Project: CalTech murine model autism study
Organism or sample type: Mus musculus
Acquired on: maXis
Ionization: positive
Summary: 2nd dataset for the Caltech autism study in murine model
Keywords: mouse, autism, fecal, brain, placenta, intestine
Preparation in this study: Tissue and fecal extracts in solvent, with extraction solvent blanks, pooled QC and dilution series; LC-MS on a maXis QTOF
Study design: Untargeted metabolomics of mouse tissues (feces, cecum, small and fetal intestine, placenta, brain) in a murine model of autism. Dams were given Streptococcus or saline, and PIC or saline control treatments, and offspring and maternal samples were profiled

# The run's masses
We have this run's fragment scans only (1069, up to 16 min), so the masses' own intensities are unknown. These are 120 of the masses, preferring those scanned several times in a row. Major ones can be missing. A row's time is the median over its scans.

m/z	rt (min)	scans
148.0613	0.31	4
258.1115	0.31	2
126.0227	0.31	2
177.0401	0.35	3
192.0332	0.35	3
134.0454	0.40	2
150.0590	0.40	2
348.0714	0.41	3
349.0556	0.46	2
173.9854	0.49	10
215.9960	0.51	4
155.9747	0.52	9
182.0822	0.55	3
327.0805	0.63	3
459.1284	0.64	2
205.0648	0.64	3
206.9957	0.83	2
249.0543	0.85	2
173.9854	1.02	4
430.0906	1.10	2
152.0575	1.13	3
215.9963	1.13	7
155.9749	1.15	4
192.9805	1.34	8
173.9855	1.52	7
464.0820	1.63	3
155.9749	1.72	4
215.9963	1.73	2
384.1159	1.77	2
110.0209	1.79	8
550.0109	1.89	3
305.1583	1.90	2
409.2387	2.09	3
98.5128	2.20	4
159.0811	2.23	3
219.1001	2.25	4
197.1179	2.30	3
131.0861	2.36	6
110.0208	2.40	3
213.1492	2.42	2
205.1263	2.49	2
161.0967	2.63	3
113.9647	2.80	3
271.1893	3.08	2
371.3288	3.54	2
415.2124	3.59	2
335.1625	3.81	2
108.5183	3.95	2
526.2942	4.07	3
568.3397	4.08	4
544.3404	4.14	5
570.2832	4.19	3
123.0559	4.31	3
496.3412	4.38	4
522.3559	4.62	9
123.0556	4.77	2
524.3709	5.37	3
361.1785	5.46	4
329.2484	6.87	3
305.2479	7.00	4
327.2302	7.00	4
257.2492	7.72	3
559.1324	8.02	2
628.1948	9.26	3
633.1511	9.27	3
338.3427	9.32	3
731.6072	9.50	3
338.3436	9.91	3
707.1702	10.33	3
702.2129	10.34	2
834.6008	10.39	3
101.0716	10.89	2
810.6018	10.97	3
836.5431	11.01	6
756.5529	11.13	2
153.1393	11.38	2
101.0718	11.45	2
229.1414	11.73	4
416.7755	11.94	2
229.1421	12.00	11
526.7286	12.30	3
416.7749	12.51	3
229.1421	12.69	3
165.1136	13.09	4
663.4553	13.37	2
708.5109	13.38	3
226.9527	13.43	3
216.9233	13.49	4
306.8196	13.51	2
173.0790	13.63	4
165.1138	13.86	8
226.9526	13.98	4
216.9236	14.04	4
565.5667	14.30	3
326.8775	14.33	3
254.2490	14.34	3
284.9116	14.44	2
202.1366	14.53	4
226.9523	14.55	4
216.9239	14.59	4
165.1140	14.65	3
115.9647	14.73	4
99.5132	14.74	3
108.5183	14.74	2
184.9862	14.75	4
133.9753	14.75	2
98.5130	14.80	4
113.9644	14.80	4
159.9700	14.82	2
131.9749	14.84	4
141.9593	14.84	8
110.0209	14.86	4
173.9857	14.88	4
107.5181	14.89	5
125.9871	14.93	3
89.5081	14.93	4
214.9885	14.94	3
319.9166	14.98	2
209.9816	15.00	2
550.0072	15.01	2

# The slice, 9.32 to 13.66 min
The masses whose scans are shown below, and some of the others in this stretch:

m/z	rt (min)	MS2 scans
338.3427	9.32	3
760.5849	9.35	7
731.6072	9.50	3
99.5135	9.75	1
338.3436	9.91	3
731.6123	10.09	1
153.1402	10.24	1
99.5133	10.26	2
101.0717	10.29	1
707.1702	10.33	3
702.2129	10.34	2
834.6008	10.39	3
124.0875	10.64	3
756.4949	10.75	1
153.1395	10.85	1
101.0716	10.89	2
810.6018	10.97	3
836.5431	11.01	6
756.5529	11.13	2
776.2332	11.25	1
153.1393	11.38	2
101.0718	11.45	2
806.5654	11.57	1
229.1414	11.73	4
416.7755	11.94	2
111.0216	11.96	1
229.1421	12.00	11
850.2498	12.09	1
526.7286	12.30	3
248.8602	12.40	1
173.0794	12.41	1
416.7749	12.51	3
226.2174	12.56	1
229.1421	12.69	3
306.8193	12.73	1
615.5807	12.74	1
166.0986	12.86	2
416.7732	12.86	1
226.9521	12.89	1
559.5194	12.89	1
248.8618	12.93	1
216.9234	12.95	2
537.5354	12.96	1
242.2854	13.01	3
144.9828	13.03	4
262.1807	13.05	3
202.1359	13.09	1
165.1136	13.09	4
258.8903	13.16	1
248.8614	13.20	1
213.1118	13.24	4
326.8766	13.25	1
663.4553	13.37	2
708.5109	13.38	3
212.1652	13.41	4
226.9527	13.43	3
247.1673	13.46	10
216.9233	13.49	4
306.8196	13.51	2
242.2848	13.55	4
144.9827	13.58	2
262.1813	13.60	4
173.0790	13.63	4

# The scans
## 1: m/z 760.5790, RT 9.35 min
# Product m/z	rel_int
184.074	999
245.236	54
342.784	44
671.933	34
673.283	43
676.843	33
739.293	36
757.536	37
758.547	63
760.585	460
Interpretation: Ion C42H83NO8P+, likely [M+H]+ of C42H82NO8P; structure open. Confidence 0.75.

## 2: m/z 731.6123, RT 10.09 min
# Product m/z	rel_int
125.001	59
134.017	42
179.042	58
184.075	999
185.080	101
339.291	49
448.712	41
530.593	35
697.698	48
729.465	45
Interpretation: Ion formula probably C41H84N2O6P+. A better scan would help confirm this. Confidence 0.84.

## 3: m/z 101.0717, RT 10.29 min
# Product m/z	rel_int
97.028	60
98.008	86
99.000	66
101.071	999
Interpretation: Ion formula probably C4H9N2O+. A better scan would help confirm this.

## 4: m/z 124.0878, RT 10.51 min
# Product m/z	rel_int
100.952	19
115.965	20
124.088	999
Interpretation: Ion formula probably C6H10N3+. A better scan would help confirm this.

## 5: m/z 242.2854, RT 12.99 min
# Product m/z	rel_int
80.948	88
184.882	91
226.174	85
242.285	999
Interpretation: Ion formula probably C16H36N+.

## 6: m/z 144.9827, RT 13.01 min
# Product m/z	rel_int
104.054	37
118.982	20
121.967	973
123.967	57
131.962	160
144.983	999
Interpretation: Reads as inorganic or metal-containing ion. A better scan would help confirm this. Confidence 0.77.

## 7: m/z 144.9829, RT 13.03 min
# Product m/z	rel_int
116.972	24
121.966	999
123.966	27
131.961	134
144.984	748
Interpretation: Reads as inorganic or metal-containing ion. Confidence 0.80.

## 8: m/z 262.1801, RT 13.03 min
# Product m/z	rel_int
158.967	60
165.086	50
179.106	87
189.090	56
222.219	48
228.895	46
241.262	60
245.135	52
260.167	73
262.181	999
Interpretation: Ion formula probably C16H24NO2+.

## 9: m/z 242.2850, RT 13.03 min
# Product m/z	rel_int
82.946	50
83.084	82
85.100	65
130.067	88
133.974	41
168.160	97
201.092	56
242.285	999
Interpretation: Ion formula probably C16H36N+.

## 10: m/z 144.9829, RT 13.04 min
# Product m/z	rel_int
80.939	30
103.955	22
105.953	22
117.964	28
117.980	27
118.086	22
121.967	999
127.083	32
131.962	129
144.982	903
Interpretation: Reads as inorganic or metal-containing ion. A better scan would help confirm this. Confidence 0.72.

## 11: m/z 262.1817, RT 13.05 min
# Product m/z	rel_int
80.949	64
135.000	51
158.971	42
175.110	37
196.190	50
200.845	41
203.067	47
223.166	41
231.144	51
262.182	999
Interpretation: Ion formula probably C16H24NO2+. A better scan would help confirm this.

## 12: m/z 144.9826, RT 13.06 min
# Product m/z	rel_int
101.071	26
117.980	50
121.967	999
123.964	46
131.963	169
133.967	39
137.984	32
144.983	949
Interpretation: Reads as inorganic or metal-containing ion. Confidence 0.80.

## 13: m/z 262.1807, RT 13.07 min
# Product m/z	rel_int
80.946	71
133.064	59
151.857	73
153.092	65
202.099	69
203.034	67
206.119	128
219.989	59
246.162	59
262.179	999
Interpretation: Ion formula probably C16H24NO2+.

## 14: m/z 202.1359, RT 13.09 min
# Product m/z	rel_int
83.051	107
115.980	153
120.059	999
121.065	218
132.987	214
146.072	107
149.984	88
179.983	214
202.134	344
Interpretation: Ion formula probably C11H21ClN+. A better scan would help confirm this.

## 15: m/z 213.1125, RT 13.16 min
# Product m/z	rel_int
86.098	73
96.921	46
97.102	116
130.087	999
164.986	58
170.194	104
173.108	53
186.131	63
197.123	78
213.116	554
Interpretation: No confident formula. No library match.

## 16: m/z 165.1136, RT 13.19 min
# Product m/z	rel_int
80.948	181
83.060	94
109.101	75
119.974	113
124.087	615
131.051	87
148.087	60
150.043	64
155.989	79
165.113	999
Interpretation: Ion formula probably C8H13N4+. Confidence 0.85.
Fragment ions:
- 165.113 = C8H13N4+ (precursor)
- 148.087 = C8H10N3+ (loss of NH3)
- 124.087 = C6H10N3+ (loss of C2H3N)
- 83.060 = C4H7N2+ (loss of C4H6N2)

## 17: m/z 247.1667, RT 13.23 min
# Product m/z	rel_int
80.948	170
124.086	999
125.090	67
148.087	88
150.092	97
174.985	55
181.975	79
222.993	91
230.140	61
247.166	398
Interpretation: Ion formula probably C12H19N6+. A better scan would help confirm this. Confidence 0.90.
Fragment ions:
- 247.166 = C12H19N6+ (precursor)
- 230.140 = C12H16N5+ (loss of NH3)
- 148.087 = C8H10N3+ (loss of C4H9N3)
- 124.086 = C6H10N3+

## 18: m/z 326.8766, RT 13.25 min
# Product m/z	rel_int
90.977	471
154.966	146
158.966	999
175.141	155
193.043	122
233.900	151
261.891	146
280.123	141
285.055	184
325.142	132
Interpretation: Reads as inorganic or metal-containing ion. A better scan would help confirm this. Confidence 0.64.

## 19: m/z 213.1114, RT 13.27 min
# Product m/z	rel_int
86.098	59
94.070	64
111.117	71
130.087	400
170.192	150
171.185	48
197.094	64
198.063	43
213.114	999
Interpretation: Ion formula probably C12H13N4+. A better scan would help confirm this.

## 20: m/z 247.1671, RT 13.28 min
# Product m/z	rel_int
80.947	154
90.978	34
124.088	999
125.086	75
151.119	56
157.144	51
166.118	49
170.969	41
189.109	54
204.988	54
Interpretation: Ion formula probably C12H19N6+. A better scan would help confirm this. Confidence 0.86.
Fragment ions:
- 124.088 = C6H10N3+

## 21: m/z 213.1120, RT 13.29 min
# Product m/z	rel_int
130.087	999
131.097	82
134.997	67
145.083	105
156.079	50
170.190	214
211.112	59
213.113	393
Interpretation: Ion formula probably C12H13N4+. A better scan would help confirm this.

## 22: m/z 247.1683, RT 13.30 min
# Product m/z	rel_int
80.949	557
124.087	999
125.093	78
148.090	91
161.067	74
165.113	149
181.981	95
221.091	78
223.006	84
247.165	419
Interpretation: Ion formula probably C12H19N6+. A better scan would help confirm this. Confidence 0.81.
Fragment ions:
- 247.165 = C12H19N6+ (precursor)
- 165.113 = C8H13N4+ (loss of C4H6N2)
- 124.087 = C6H10N3+

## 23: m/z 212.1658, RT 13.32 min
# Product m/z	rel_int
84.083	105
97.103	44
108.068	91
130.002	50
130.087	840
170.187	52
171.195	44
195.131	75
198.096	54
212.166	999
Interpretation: Ion formula probably C12H22NO2+. A better scan would help confirm this. Confidence 0.90.
Fragment ions:
- 212.166 = C12H22NO2+ (precursor)
- 130.087 = C6H12NO2+ (loss of C6H10)
Candidates for C12H21NO2 [M+H]+, with the chance of each:
- 1-cyclohexylpiperidine-2-carboxylic acid, O=C(O)C1CCCCN1C1CCCCC1 19%
- 1-(cyclohexylamino)cyclopentane-1-carboxylic acid, O=C(O)C1(NC2CCCCC2)CCCC1 16%
- cyclohexyl piperidine-2-carboxylate, O=C(OC1CCCCC1)C1CCCCN1 4%
- none of these 61%

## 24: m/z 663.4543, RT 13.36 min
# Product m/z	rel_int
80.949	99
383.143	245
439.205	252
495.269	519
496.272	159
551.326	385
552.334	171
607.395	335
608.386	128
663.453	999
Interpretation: Composition C42H64O4P+; not identified further.

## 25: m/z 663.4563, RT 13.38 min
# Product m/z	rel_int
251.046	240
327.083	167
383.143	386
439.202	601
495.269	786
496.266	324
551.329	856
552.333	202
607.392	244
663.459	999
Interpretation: Mass differences fit C4H8 to 607.392. No confident formula. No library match.

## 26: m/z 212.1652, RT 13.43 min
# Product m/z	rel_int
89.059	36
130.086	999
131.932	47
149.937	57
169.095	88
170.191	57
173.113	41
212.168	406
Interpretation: Ion C12H22NO2+, likely [M+H]+ of C12H21NO2; structure open. A better scan would help confirm this. Confidence 0.79.
Fragment ions:
- 130.086 = C6H12NO2+ (loss of C6H10)
Candidates for C12H21NO2 [M+H]+, with the chance of each:
- 1-(cyclohexylamino)cyclopentane-1-carboxylic acid, O=C(O)C1(NC2CCCCC2)CCCC1 12%
- cyclohexyl piperidine-2-carboxylate, O=C(OC1CCCCC1)C1CCCCN1 3%
- cyclohexyl piperidine-1-carboxylate, O=C(OC1CCCCC1)N1CCCCC1 3%
- none of these 82%

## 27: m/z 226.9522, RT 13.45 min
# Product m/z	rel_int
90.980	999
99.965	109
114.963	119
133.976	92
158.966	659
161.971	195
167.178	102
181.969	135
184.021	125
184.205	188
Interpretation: Reads as salt cluster ion. A better scan would help confirm this. Confidence 0.78.

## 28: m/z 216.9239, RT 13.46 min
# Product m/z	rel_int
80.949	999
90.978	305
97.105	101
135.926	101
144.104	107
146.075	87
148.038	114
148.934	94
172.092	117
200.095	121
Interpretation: Reads as salt cluster ion (C2H2O4ClNa4+). Confidence 0.97.

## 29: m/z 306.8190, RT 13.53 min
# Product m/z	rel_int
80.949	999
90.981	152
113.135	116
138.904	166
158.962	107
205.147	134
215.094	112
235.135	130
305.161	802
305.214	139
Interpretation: Reads as inorganic or metal-containing ion. A better scan would help confirm this. Confidence 0.76.

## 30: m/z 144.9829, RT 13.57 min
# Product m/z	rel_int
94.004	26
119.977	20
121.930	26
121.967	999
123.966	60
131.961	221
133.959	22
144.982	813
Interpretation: Reads as inorganic or metal-containing ion. Confidence 0.80.

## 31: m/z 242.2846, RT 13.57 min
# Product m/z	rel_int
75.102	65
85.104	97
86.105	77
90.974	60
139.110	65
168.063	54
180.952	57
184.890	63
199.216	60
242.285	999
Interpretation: Ion formula probably C16H36N+. A better scan would help confirm this.

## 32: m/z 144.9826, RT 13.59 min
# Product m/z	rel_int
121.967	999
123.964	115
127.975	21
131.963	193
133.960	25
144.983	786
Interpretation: Reads as inorganic or metal-containing ion. Confidence 0.80.

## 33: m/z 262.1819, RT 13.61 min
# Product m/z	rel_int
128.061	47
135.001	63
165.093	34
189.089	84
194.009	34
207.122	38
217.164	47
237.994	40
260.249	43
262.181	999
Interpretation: Ion formula probably C16H24NO2+. A better scan would help confirm this.

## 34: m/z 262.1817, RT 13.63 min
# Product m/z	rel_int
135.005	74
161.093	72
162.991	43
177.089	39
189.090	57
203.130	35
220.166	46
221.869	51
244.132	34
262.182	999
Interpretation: Ion formula probably C16H24NO2+. A better scan would help confirm this.

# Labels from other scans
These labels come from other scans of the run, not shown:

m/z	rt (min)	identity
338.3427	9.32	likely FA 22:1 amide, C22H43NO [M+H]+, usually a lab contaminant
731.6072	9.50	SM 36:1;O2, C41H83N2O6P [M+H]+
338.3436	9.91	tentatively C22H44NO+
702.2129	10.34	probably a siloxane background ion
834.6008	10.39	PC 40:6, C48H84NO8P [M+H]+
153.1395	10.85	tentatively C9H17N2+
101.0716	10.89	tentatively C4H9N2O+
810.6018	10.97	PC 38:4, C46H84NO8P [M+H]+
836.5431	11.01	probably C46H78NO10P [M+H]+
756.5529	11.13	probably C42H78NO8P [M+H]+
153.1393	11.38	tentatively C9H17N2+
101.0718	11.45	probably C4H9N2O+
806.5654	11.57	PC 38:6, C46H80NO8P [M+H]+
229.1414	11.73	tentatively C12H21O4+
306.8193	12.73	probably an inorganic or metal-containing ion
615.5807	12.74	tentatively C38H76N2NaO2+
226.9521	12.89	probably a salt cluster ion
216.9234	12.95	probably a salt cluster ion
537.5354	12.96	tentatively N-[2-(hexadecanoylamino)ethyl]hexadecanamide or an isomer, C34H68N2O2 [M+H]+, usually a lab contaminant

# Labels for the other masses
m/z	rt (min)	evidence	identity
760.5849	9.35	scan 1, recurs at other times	probably C42H82NO8P [M+H]+ (perhaps background, or a peak's tail)
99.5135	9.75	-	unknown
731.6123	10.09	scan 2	tentatively C41H84N2O6P+
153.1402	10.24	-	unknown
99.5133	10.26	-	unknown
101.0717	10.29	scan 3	tentatively C4H9N2O+
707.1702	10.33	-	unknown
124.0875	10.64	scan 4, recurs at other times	tentatively C6H10N3+ (perhaps background, or a peak's tail)
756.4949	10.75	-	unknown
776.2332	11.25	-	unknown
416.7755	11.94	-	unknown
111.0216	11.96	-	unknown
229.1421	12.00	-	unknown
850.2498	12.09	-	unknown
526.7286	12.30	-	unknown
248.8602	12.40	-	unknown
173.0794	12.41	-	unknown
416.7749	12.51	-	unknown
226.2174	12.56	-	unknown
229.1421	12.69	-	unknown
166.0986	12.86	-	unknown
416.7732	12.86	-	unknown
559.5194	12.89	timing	probably [M+Na]+ of the molecule that gives 537.5354 (tentatively N-[2-(hexadecanoylamino)ethyl]hexadecanamide or an isomer), usually a lab contaminant
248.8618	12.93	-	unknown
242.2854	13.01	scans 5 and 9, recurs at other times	tentatively C16H36N+ (perhaps background, or a peak's tail)
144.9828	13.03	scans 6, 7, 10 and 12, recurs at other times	probably an inorganic or metal-containing ion (perhaps background, or a peak's tail)
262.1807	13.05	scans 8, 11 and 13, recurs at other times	tentatively C16H24NO2+ (perhaps background, or a peak's tail)
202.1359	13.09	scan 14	tentatively C11H21ClN+
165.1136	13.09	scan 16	tentatively C8H13N4+
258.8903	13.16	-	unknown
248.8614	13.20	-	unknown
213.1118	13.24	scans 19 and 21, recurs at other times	tentatively C12H13N4+ (perhaps background, or a peak's tail)
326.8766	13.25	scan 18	probably an inorganic or metal-containing ion
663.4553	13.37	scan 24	probably C42H64O4P+
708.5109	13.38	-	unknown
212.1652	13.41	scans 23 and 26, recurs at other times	probably C12H21NO2 [M+H]+ (perhaps background, or a peak's tail)
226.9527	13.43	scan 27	probably a salt cluster ion
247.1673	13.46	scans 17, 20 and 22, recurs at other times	tentatively C12H19N6+ (perhaps background, or a peak's tail)
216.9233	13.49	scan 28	probably a salt cluster ion
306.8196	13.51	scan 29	probably an inorganic or metal-containing ion
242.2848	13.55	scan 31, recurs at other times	tentatively C16H36N+ (perhaps background, or a peak's tail)
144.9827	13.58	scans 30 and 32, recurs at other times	probably an inorganic or metal-containing ion (perhaps background, or a peak's tail)
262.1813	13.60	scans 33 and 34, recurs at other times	tentatively C16H24NO2+ (perhaps background, or a peak's tail)
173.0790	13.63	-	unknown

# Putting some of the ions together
- At 12.96 min, 2 masses probably come from one molecule, tentatively N-[2-(hexadecanoylamino)ethyl]hexadecanamide or an isomer (C34H68N2O2), usually a lab contaminant: 537.5354 [M+H]+ and 559.5194 [M+Na]+.